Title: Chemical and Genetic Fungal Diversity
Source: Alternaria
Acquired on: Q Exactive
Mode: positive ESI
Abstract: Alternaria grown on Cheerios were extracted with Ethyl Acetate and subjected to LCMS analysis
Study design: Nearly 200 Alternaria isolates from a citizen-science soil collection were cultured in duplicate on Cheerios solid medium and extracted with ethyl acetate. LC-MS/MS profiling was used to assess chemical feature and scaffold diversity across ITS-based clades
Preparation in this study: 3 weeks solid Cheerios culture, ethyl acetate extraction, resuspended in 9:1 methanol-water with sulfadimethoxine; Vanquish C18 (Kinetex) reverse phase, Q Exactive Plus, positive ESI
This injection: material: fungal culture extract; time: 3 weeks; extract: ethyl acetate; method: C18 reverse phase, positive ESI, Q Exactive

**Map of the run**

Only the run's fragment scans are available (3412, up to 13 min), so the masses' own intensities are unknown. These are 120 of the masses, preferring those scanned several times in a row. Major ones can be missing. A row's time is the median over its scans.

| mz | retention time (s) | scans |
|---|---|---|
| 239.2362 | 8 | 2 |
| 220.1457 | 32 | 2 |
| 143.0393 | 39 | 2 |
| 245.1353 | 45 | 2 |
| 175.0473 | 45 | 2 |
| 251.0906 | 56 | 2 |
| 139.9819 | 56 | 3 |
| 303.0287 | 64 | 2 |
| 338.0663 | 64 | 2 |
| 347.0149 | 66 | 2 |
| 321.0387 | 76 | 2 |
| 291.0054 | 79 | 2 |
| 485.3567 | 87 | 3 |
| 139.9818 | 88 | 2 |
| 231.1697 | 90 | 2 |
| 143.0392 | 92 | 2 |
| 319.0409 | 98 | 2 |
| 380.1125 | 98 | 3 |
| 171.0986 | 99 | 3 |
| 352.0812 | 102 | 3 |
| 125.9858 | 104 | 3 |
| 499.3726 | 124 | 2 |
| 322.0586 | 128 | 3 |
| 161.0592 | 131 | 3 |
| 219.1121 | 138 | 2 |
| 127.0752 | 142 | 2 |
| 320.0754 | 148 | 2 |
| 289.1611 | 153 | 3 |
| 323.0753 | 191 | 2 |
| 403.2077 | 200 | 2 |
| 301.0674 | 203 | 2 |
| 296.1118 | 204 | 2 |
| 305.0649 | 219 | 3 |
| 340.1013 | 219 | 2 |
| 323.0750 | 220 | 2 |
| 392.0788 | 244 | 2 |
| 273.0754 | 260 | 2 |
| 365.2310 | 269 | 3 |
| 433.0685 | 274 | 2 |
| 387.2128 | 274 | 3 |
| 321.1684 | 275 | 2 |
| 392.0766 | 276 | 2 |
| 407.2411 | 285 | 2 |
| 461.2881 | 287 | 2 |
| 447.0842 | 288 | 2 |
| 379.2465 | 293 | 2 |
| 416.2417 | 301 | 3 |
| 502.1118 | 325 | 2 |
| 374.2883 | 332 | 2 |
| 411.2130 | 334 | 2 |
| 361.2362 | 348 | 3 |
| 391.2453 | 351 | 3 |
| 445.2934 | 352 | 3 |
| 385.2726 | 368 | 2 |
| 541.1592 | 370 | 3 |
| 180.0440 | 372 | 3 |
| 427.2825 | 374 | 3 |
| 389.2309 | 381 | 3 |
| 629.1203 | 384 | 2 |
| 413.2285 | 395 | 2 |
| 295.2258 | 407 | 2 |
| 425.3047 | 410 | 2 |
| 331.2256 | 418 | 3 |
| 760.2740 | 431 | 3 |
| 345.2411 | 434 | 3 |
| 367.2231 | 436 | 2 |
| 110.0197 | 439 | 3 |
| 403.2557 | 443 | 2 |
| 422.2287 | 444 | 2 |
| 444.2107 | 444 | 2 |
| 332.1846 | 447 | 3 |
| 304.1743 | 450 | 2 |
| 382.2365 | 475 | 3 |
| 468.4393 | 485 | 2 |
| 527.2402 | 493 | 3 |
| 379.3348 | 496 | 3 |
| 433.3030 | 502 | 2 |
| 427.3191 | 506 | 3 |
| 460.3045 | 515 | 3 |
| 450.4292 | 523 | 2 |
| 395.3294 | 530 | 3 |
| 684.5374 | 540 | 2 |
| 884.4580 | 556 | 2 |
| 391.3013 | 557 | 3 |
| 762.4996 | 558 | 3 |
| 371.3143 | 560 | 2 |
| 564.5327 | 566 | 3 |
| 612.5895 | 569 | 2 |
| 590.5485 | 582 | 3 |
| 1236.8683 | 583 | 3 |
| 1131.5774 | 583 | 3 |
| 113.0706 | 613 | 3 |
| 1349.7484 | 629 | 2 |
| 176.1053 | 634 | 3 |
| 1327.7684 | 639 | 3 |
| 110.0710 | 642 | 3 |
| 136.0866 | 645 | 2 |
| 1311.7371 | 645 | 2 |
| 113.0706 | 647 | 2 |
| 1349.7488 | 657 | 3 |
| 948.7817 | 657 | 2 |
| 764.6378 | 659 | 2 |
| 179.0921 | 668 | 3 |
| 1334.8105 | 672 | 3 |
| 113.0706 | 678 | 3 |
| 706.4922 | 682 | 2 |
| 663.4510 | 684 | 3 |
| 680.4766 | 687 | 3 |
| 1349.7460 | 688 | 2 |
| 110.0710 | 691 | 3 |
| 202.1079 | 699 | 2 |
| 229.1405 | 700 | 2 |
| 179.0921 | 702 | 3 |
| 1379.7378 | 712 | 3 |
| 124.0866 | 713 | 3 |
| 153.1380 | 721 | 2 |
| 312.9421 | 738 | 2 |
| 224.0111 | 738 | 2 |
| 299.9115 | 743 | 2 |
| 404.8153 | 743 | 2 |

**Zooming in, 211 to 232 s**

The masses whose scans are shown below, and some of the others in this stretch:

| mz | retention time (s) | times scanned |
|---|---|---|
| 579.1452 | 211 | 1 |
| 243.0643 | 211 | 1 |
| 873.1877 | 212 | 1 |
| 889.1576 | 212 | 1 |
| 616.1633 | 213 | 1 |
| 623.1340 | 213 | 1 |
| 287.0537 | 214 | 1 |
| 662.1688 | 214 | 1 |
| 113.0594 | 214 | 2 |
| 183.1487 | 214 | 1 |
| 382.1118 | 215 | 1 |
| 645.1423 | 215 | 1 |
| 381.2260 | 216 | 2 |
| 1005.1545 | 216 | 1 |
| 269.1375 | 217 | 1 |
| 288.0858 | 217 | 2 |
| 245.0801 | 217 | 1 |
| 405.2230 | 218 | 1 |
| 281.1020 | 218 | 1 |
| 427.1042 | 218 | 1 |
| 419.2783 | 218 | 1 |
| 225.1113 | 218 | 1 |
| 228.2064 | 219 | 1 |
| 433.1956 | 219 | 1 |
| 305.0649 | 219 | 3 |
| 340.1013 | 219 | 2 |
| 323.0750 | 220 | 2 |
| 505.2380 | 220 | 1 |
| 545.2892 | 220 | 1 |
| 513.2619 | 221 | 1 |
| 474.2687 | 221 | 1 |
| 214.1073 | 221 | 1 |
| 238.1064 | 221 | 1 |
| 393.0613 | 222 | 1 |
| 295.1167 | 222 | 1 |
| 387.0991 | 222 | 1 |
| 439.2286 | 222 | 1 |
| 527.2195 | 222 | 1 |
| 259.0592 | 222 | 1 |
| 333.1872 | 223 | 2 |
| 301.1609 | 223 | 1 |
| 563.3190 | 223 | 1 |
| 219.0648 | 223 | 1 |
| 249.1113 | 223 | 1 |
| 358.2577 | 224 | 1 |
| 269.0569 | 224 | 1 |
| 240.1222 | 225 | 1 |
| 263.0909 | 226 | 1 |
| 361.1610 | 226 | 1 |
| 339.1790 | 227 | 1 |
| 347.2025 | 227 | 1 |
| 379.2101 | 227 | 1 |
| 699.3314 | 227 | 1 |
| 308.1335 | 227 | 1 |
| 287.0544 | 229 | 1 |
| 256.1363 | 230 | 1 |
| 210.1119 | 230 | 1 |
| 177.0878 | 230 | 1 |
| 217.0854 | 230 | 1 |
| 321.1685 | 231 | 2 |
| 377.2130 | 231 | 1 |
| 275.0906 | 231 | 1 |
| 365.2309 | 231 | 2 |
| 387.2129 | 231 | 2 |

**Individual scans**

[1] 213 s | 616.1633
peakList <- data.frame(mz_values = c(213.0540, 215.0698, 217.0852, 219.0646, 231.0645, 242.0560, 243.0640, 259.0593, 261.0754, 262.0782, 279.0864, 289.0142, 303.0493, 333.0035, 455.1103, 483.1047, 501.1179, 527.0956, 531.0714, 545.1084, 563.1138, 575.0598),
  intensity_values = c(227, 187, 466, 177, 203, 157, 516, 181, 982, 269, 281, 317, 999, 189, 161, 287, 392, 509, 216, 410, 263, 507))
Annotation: Ion formula C29H30NO14+; adduct and structure open.
Assigned peaks: 213.0540: C13H9O3+; 215.0698: C13H11O3+; 217.0852: C13H13O3+; 219.0646: C12H11O4+; 231.0645: C13H11O4+; 242.0560: C14H10O4+•; 243.0640: C14H11O4+; 259.0593: C14H11O5+; 261.0754: C14H13O5+; 279.0864: C14H15O6+; 303.0493: C15H11O7+; 455.1103: C27H19O7+; 483.1047: C28H19O8+; 501.1179: C28H21O9+; 527.0956: C29H19O10+

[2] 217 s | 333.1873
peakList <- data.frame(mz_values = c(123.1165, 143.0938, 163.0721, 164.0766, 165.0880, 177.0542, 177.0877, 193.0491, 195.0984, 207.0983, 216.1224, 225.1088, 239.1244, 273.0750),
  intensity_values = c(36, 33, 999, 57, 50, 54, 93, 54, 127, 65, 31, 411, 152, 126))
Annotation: Likely formula C12H24N6O5 ([M+H]+, ion C12H25N6O5+).
Possible structures for C12H24N6O5 [M+H]+ (probability): COCN(COC)c1nc(NCO)nc(N(COC)COC)n1, p=0.47; COCNc1nc(N(CO)COC)nc(N(COC)COC)n1, p=0.30; other, p=0.23
Assigned peaks: 163.0721: C6H7N6+; 165.0880: C6H9N6+; 177.0877: C7H9N6+; 239.1244: C9H15N6O2+

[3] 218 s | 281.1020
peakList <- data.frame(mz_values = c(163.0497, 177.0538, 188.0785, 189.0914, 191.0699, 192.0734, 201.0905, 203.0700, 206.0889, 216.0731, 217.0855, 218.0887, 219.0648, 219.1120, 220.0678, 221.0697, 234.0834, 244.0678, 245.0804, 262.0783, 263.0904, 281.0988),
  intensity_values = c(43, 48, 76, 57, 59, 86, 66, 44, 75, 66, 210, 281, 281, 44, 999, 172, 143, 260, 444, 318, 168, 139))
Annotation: Best ion formula, uncertain: C14H17O6+. Much of the strong signal is not assigned to this ion.

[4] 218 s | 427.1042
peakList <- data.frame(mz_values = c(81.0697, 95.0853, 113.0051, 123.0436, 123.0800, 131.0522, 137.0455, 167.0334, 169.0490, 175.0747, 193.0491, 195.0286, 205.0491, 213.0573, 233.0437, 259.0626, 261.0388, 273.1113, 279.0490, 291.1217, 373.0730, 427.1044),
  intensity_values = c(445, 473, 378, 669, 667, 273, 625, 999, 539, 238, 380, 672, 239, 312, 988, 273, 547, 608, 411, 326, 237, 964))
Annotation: Ion formula C19H23O9S+; adduct and structure open.
Assigned peaks: 81.0697: C6H9+; 95.0853: C7H11+; 113.0051: C5H5OS+; 123.0436: C7H7O2+; 123.0800: C8H11O+; 131.0522: C6H11OS+; 167.0334: C8H7O4+; 169.0490: C8H9O4+; 175.0747: C11H11O2+; 193.0491: C10H9O4+; 195.0286: C9H7O5+; 205.0491: C11H9O4+; 213.0573: C10H13O3S+; 233.0437: C12H9O5+; 259.0626: C11H15O5S+; 261.0388: C13H9O6+; 273.1113: C16H17O4+; 279.0490: C13H11O7+; 291.1217: C16H19O5+; 373.0730: C19H17O6S+ loss of 3 H2O; 427.1044: C19H23O9S+ (precursor)

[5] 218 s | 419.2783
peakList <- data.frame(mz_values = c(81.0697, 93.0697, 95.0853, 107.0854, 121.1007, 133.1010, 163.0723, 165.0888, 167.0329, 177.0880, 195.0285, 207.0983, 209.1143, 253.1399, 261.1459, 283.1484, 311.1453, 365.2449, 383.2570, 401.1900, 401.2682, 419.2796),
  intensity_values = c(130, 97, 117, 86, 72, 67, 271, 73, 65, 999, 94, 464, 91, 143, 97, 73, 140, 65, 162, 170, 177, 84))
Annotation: Best ion formula, uncertain: C25H39O5+. Much of the strong signal is not assigned to this ion.

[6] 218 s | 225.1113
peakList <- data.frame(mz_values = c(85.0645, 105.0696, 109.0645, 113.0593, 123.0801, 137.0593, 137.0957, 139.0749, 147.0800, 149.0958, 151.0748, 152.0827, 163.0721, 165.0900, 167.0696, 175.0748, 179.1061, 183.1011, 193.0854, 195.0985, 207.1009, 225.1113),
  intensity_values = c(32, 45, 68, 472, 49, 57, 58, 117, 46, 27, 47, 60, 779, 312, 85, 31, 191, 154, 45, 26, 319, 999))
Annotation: Ion formula C12H17O4+; adduct and structure open.
Assigned peaks: 85.0645: C5H9O+; 105.0696: C8H9+; 109.0645: C7H9O+; 113.0593: C6H9O2+; 123.0801: C8H11O+; 137.0593: C8H9O2+ loss of C4H8O2; 137.0957: C9H13O+ loss of C3H4O3; 139.0749: C8H11O2+ loss of C4H6O2; 147.0800: C10H11O+ loss of C2H6O3; 151.0748: C9H11O2+ loss of C3H6O2; 165.0900: C10H13O2+ loss of C2H4O2; 167.0696: C9H11O3+ loss of C3H6O; 175.0748: C11H11O2+; 179.1061: C11H15O2+ loss of CH2O2; 183.1011: C10H15O3+ loss of C2H2O; 193.0854: C11H13O3+ loss of CH4O; 207.1009: C12H15O3+ loss of H2O; 225.1113: C12H17O4+ (precursor)

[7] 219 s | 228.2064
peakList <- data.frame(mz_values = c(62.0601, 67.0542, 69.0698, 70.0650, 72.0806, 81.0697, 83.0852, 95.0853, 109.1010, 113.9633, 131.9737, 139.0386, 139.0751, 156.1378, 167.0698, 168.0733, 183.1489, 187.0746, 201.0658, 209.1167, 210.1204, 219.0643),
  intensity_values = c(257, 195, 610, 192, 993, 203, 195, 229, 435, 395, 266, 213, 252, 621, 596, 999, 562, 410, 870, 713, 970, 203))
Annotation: Ion formula C12H26N3O+; adduct and structure open. This scan alone may not settle the call.

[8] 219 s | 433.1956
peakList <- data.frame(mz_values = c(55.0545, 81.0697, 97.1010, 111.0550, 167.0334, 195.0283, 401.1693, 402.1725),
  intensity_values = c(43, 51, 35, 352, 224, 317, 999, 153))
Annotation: Likely formula C22H28N2O7 ([M+H]+, ion C22H29N2O7+).
Assigned peaks: 55.0545: C4H7+; 81.0697: C6H9+; 111.0550: C5H7N2O+; 167.0334: C8H7O4+; 195.0283: C9H7O5+; 401.1693: C21H25N2O6+ loss of CH4O

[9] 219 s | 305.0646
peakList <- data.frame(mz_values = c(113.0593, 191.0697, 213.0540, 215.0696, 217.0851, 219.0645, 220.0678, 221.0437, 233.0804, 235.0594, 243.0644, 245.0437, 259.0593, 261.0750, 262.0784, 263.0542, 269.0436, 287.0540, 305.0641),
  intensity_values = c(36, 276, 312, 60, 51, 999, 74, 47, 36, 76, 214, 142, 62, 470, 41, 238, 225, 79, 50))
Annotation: Ion formula C15H13O7+; adduct and structure open.
Assigned peaks: 191.0697: C11H11O3+; 213.0540: C13H9O3+ loss of C2H4O4; 215.0696: C13H11O3+ loss of C2H2O4; 217.0851: C13H13O3+ loss of C2O4; 219.0645: C12H11O4+ loss of C3H2O3; 221.0437: C11H9O5+ loss of C4H4O2; 235.0594: C12H11O5+ loss of C3H2O2; 243.0644: C14H11O4+ loss of CH2O3; 245.0437: C13H9O5+ loss of C2H4O2; 259.0593: C14H11O5+ loss of CH2O2; 261.0750: C14H13O5+ loss of CO2; 263.0542: C13H11O6+ loss of C2H2O; 269.0436: C15H9O5+ loss of 2 H2O; 287.0540: C15H11O6+ loss of H2O; 305.0641: C15H13O7+ (precursor)

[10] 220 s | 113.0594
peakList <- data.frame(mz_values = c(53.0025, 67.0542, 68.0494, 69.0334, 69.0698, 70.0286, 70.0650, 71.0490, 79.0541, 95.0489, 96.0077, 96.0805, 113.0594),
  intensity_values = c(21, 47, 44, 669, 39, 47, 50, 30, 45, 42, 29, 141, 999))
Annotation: Ion formula C6H9O2+; adduct and structure open.
Possible structures for C6H10O3 [M+H-H2O]+ (probability): (Hydroxyethyl)methacrylate, C=C(C)C(=O)OCCO, p=0.39; other, p=0.61
Assigned peaks: 67.0542: C5H7+ loss of CH2O2; 69.0334: C4H5O+ loss of C2H4O; 69.0698: C5H9+ loss of CO2; 71.0490: C4H7O+ loss of C2H2O; 95.0489: C6H7O+ loss of H2O; 113.0594: C6H9O2+ (precursor)

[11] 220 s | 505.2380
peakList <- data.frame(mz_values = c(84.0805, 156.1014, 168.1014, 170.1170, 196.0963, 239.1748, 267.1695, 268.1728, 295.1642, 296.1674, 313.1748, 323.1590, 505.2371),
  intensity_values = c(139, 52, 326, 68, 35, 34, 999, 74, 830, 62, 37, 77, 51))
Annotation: Best formula C22H36N2O11 as [M+H]+; not identified further.
Assigned peaks: 84.0805: C5H10N+; 156.1014: C8H14NO2+; 168.1014: C9H14NO2+; 170.1170: C9H16NO2+; 267.1695: C14H23N2O3+; 295.1642: C15H23N2O4+; 323.1590: C16H23N2O5+; 505.2371: C22H37N2O11+ (precursor)

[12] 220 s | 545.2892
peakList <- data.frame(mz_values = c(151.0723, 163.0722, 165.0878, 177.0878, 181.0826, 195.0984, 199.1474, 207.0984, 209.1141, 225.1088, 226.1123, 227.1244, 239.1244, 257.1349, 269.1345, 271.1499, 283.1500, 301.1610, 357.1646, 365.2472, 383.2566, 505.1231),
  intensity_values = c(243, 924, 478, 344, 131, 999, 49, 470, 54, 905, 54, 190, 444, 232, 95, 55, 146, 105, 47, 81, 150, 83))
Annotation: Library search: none. Tentative formulas, best first: C29H46NaO6S+, score 0.15.

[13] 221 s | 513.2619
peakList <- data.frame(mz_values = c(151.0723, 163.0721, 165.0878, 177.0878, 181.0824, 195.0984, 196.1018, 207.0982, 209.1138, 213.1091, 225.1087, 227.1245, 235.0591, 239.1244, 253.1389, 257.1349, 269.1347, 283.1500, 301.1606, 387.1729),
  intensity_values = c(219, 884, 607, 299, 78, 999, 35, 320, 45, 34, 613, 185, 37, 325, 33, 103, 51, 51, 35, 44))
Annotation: Best ion formula, uncertain: C32H34N4NaO+. Another ion of the same compound would help confirm this.

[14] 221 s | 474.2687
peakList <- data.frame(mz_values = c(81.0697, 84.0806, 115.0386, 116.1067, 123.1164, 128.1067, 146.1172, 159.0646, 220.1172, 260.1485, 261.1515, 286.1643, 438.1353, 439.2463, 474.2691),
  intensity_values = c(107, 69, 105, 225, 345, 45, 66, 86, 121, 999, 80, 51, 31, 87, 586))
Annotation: Likely formula C23H39NO9 ([M+H]+, ion C23H40NO9+). This scan alone may not settle the call.
Possible structures for C23H39NO9 [M+H]+ (probability): COC(=O)CCC(=O)OCCOCCN1C(C)(C)CC(OC(=O)CCC(=O)OC)CC1(C)C (in silico), p=0.18; other, p=0.82
Assigned peaks: 81.0697: C6H9+; 84.0806: C5H10N+; 115.0386: C5H7O3+; 116.1067: C6H14NO+; 123.1164: C9H15+; 128.1067: C7H14NO+; 146.1172: C7H16NO2+; 159.0646: C7H11O4+; 220.1172: C9H18NO5+; 260.1485: C12H22NO5+; 286.1643: C14H24NO5+; 474.2691: C23H40NO9+ (precursor)

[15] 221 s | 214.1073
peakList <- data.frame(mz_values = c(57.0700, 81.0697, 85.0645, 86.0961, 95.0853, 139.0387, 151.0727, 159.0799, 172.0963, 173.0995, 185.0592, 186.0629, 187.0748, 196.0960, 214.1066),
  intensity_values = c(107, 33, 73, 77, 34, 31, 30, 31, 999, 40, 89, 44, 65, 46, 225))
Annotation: Likely formula C10H15NO4 ([M+H]+, ion C10H16NO4+).
Assigned peaks: 57.0700: C4H9+; 85.0645: C5H9O+; 86.0961: C5H12N+; 172.0963: C8H14NO3+ loss of C2H2O; 196.0960: C10H14NO3+ loss of H2O; 214.1066: C10H16NO4+ (precursor)

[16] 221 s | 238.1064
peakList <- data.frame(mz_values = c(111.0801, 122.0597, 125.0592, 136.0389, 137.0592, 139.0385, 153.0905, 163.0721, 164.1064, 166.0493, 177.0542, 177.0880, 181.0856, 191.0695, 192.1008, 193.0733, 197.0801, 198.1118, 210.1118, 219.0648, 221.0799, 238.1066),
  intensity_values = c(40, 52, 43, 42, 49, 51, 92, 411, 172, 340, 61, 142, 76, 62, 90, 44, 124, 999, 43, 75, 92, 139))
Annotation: Ion formula C12H16NO4+; adduct and structure open.
Assigned peaks: 111.0801: C7H11O+; 122.0597: C7H8NO+; 125.0592: C7H9O2+; 136.0389: C7H6NO2+; 137.0592: C8H9O2+; 139.0385: C7H7O3+ loss of C5H9NO; 153.0905: C9H13O2+ loss of C3H3NO2; 164.1064: C10H14NO+ loss of C2H2O3; 166.0493: C8H8NO3+ loss of C4H8O; 177.0542: C10H9O3+ loss of C2H7NO; 181.0856: C10H13O3+ loss of C2H3NO; 191.0695: C11H11O3+ loss of CH5NO; 192.1008: C11H14NO2+ loss of CH2O2; 197.0801: C10H13O4+ loss of C2H3N; 210.1118: C11H16NO3+ loss of CO; 221.0799: C12H13O4+ loss of NH3; 238.1066: C12H16NO4+ (precursor)

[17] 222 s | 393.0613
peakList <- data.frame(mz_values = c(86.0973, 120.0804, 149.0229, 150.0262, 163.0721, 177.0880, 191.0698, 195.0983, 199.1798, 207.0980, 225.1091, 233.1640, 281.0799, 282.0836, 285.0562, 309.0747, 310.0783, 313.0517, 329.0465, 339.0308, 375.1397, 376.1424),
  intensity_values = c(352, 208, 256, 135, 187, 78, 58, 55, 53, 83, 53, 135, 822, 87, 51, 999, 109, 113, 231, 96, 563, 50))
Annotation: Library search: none. No confident formula. Neutral losses: CH2O2 + H2O to 329.0465. Low-mass fragments fit 120.0804 C8H10N+.

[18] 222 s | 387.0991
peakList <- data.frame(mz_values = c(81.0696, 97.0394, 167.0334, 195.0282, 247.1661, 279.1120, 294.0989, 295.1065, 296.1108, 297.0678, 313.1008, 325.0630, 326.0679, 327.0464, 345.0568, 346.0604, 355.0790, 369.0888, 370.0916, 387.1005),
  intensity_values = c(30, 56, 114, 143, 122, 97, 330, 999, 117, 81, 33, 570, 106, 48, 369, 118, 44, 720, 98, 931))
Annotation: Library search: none. Tentative formulas, best first: C19H19N2O5S+, score 0.58. The first would be C19H18N2O5S as [M+H]+. If C19H19N2O5S+: assigned product ions: 369.0888 C19H17N2O4S+, 325.0630 C17H13N2O3S+, 297.0678 C16H13N2O2S+, 295.1065 C17H15N2O3+, 279.1120 C17H15N2O2+, 195.0282 C9H7O5+, 167.0334 C8H7O4+, 97.0394 C4H5N2O+. Neutral losses: H2O to 369.0888.

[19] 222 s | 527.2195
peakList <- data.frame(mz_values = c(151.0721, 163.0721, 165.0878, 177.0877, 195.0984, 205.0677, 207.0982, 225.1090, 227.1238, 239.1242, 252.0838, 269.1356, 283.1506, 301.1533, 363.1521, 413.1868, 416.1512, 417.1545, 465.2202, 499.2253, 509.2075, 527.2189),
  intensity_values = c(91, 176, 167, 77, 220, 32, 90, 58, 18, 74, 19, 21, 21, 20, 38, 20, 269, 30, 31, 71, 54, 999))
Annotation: Appears at about the same time as scan 11, and the two masses fit one molecule, C22H36N2O11, as [M+H]+ there and [M+Na]+ here. Going by this scan only: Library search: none. Tentative formulas, best first: C22H36N2NaO11+, score 0.14. Neutral losses: CO to 499.2253.

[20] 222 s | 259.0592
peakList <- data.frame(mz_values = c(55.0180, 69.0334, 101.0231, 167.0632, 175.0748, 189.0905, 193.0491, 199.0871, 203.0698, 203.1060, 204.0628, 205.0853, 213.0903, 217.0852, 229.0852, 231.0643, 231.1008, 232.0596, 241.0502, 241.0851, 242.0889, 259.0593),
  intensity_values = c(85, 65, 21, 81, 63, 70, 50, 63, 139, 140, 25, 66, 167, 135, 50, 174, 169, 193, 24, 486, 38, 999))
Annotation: Best ion formula, uncertain: C14H11O5+.

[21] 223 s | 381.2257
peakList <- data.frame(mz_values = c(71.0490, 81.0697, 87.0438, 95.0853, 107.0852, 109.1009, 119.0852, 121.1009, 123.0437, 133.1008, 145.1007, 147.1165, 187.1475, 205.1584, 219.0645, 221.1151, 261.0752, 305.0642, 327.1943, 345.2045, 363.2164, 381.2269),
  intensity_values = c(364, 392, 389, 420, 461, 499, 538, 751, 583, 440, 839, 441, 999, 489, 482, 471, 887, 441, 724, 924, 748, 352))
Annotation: Likely formula C21H32O6 ([M+H]+, ion C21H33O6+).
Assigned peaks: 71.0490: C4H7O+; 81.0697: C6H9+; 87.0438: C4H7O2+; 95.0853: C7H11+; 107.0852: C8H11+; 109.1009: C8H13+; 119.0852: C9H11+; 121.1009: C9H13+; 123.0437: C7H7O2+; 133.1008: C10H13+; 145.1007: C11H13+; 147.1165: C11H15+; 187.1475: C14H19+; 205.1584: C14H21O+; 327.1943: C21H27O3+ loss of 3 H2O; 345.2045: C21H29O4+ loss of 2 H2O; 363.2164: C21H31O5+ loss of H2O; 381.2269: C21H33O6+ (precursor)

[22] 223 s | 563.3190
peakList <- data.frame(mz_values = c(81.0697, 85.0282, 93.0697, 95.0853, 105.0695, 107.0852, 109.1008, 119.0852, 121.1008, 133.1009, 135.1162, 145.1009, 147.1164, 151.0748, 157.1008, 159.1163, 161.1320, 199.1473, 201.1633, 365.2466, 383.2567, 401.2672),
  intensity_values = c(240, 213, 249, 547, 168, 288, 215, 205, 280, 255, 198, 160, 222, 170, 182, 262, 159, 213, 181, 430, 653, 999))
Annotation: Likely formula C31H46O9 ([M+H]+, ion C31H47O9+).
Assigned peaks: 81.0697: C6H9+; 85.0282: C4H5O2+; 93.0697: C7H9+; 95.0853: C7H11+; 105.0695: C8H9+; 107.0852: C8H11+; 109.1008: C8H13+; 119.0852: C9H11+; 121.1008: C9H13+; 133.1009: C10H13+; 135.1162: C10H15+; 145.1009: C11H13+; 147.1164: C11H15+; 151.0748: C9H11O2+; 157.1008: C12H13+; 159.1163: C12H15+; 161.1320: C12H17+; 199.1473: C15H19+; 201.1633: C15H21+; 365.2466: C25H33O2+; 383.2567: C25H35O3+; 401.2672: C25H37O4+

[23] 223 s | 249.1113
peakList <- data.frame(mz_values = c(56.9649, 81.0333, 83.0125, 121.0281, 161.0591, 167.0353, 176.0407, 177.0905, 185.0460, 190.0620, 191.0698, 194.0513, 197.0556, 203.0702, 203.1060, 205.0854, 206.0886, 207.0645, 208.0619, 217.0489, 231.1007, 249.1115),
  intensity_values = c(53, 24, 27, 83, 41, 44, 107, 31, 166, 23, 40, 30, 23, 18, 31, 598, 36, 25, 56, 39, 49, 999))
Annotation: Likely formula C14H16O4 ([M+H]+, ion C14H17O4+). This scan alone may not settle the call.
Assigned peaks: 83.0125: C4H3O2+; 121.0281: C7H5O2+; 161.0591: C10H9O2+ loss of C4H8O2; 177.0905: C11H13O2+ loss of C3H4O2; 191.0698: C11H11O3+ loss of C3H6O; 203.1060: C13H15O2+ loss of CH2O2; 205.0854: C12H13O3+ loss of C2H4O; 207.0645: C11H11O4+ loss of C3H6; 231.1007: C14H15O3+ loss of H2O; 249.1115: C14H17O4+ (precursor)

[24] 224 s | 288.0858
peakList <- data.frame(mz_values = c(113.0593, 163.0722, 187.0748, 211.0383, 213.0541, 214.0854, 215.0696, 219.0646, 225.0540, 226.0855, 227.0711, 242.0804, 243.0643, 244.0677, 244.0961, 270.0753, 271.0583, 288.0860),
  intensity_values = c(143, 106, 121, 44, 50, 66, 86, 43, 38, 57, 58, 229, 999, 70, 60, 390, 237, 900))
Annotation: Likely formula C15H13NO5 ([M+H]+, ion C15H14NO5+).
Assigned peaks: 113.0593: C6H9O2+; 187.0748: C12H11O2+; 211.0383: C13H7O3+ loss of C2H7NO2; 213.0541: C13H9O3+ loss of C2H5NO2; 214.0854: C13H12NO2+ loss of C2H2O3; 215.0696: C13H11O3+ loss of C2H3NO2; 219.0646: C12H11O4+ loss of C3H3NO; 226.0855: C14H12NO2+ loss of CH2O3; 242.0804: C14H12NO3+ loss of CH2O2; 243.0643: C14H11O4+ loss of CH3NO; 244.0961: C14H14NO3+ loss of CO2; 270.0753: C15H12NO4+ loss of H2O; 271.0583: C15H11O5+ loss of NH3; 288.0860: C15H14NO5+ (precursor)

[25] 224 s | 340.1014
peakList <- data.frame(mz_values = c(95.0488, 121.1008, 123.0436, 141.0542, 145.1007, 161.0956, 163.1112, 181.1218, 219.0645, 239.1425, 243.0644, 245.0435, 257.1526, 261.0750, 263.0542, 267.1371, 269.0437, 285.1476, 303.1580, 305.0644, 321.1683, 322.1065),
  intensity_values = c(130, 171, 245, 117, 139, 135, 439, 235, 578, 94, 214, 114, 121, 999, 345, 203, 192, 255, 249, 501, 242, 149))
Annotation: Likely formula C15H14O8 ([M+NH4]+, ion C15H18NO8+).
Assigned peaks: 95.0488: C6H7O+; 121.1008: C9H13+; 123.0436: C7H7O2+; 141.0542: C7H9O3+; 145.1007: C11H13+; 161.0956: C11H13O+; 163.1112: C11H15O+; 219.0645: C12H11O4+; 243.0644: C14H11O4+; 245.0435: C13H9O5+; 261.0750: C14H13O5+ loss of CH5NO3; 263.0542: C13H11O6+ loss of C2H7NO2; 269.0437: C15H9O5+; 305.0644: C15H13O7+ loss of H2O + NH3

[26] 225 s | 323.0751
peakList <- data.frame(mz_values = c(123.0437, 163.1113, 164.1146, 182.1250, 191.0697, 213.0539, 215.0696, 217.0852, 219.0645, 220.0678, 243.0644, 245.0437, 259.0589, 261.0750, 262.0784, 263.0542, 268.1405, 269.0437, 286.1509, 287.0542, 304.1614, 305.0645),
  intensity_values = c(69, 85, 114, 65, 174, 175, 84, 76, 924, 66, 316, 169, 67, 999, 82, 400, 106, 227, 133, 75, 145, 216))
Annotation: Appears at about the same time as scan 25, and together they fit one molecule, C15H14O8, as [M+NH4]+ there and [M+H]+ here. The ion is then C15H15O8+.
Possible structures for C15H14O8 [M+H]+ (probability): COc1cc(O)c(C(=O)O)c(C2=CC(=O)OC2(C)CC(=O)O)c1, p=0.32; COc1cc(O)c2c(c1)C1(CC(=O)O)OC(=O)CC1(C)OC2=O, p=0.08; COc1cc(O)c2c(c1)C(=CC(=O)O)C(C)(CC(=O)O)OC2=O, p=0.06; other, p=0.54
Assigned peaks: 123.0437: C7H7O2+; 191.0697: C11H11O3+; 213.0539: C13H9O3+; 215.0696: C13H11O3+; 217.0852: C13H13O3+; 219.0645: C12H11O4+; 243.0644: C14H11O4+ loss of CH4O4; 245.0437: C13H9O5+ loss of C2H6O3; 259.0589: C14H11O5+ loss of CH2O2 + H2O; 261.0750: C14H13O5+ loss of CH2O3; 263.0542: C13H11O6+ loss of C2H4O2; 269.0437: C15H9O5+ loss of 3 H2O; 287.0542: C15H11O6+ loss of 2 H2O; 305.0645: C15H13O7+ loss of H2O

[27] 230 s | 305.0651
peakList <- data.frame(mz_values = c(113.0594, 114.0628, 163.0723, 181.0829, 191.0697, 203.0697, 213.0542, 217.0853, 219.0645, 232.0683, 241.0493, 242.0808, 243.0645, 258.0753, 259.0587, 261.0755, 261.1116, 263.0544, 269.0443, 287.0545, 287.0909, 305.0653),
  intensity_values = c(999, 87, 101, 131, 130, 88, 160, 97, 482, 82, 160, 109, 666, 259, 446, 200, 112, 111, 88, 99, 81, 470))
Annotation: Elutes with scan 25, and the two masses fit one molecule, C15H14O8, as [M+NH4]+ there and [M+H-H2O]+ here. The ion is then C15H13O7+.
Assigned peaks: 191.0697: C11H11O3+; 203.0697: C12H11O3+; 213.0542: C13H9O3+ loss of C2H4O4; 217.0853: C13H13O3+ loss of C2O4; 219.0645: C12H11O4+ loss of C3H2O3; 241.0493: C14H9O4+ loss of CH2O2 + H2O; 243.0645: C14H11O4+ loss of CH2O3; 259.0587: C14H11O5+ loss of CH2O2; 261.0755: C14H13O5+ loss of CO2; 263.0544: C13H11O6+ loss of C2H2O; 269.0443: C15H9O5+ loss of 2 H2O; 287.0545: C15H11O6+ loss of H2O; 305.0653: C15H13O7+ (precursor)

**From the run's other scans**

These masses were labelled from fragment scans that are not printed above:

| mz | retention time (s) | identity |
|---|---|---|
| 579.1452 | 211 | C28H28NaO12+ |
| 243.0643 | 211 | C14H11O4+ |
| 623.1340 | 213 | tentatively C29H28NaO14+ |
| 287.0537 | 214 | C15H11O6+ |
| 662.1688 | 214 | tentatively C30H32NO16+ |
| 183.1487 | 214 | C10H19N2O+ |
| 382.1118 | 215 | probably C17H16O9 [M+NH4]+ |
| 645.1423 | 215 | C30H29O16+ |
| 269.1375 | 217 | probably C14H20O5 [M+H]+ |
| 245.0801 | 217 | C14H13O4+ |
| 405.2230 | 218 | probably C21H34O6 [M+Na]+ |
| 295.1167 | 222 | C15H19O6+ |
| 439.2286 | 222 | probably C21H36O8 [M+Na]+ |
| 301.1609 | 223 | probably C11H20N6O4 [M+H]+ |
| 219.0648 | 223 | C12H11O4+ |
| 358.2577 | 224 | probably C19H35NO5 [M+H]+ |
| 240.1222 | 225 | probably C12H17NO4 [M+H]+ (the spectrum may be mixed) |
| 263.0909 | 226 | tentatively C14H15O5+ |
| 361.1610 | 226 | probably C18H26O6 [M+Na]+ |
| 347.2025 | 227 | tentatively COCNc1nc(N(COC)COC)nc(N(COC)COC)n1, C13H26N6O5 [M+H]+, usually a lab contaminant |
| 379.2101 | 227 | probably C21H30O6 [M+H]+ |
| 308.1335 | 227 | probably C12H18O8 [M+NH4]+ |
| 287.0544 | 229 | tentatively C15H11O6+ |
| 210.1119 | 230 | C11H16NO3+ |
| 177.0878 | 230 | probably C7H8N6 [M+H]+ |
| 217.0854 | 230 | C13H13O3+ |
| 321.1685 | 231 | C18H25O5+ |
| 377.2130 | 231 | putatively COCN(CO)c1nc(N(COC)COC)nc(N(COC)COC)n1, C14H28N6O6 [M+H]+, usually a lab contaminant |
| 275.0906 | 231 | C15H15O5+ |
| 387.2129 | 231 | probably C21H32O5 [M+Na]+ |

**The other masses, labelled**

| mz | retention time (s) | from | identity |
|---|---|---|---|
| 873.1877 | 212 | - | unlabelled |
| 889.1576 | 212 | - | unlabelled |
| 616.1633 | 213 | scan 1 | C29H30NO14+ |
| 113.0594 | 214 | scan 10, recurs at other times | C6H9O2+ (perhaps background, or a peak's tail) |
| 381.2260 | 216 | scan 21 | probably C21H32O6 [M+H]+ |
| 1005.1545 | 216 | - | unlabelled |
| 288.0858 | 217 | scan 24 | probably C15H13NO5 [M+H]+ |
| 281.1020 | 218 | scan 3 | tentatively C14H17O6+ (the spectrum may be mixed) |
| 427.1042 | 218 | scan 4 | C19H23O9S+ |
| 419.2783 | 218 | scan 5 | tentatively C25H39O5+ (the spectrum may be mixed) |
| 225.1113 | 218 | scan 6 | C12H17O4+ |
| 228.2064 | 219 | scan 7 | probably C12H26N3O+ |
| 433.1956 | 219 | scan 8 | probably C22H28N2O7 [M+H]+ |
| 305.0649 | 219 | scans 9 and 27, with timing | probably [M+H-H2O]+ of the molecule that gives 323.0750 (C15H14O8) |
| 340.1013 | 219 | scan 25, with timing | probably [M+NH4]+ of the molecule that gives 323.0750 (C15H14O8) |
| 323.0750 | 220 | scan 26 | probably C15H14O8 [M+H]+ |
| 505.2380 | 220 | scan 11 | probably C22H36N2O11 [M+H]+ |
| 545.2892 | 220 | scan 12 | unlabelled |
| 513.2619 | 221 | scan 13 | tentatively C32H34N4NaO+ |
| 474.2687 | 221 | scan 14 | probably C23H39NO9 [M+H]+ |
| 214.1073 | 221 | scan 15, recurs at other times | probably C10H15NO4 [M+H]+ (perhaps background, or a peak's tail) |
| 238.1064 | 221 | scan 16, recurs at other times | C12H16NO4+ (perhaps background, or a peak's tail) |
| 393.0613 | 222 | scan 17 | unlabelled |
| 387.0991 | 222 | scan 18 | unlabelled |
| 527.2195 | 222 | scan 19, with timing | probably [M+Na]+ of the molecule that gives 505.2380 (C22H36N2O11) |
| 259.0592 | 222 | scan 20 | tentatively C14H11O5+ |
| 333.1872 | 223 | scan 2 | probably C12H24N6O5 [M+H]+ |
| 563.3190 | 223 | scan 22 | probably C31H46O9 [M+H]+ |
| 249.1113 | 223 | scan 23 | probably C14H16O4 [M+H]+ |
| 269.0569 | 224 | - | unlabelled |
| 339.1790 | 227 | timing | probably [M+H]+ of the molecule that gives 361.1610 (C18H26O6) |
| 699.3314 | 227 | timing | probably [2M+Na]+ of the molecule that gives 361.1610 (C18H26O6) |
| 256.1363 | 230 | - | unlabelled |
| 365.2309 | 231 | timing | probably [M+H]+ of the molecule that gives 387.2129 (C21H32O5) |

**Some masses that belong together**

- At 220 s, 3 masses probably come from one molecule, C15H14O8: 323.0750 [M+H]+, 340.1013 [M+NH4]+ and 305.0649 [M+H-H2O]+.
- At 220 s, 2 masses probably come from one molecule, C22H36N2O11: 505.2380 [M+H]+ and 527.2195 [M+Na]+.
- At 226 s, 3 masses probably come from one molecule, C18H26O6: 361.1610 [M+Na]+, 339.1790 [M+H]+ and 699.3314 [2M+Na]+.
- At 231 s, 2 masses probably come from one molecule, C21H32O5: 387.2129 [M+Na]+ and 365.2309 [M+H]+.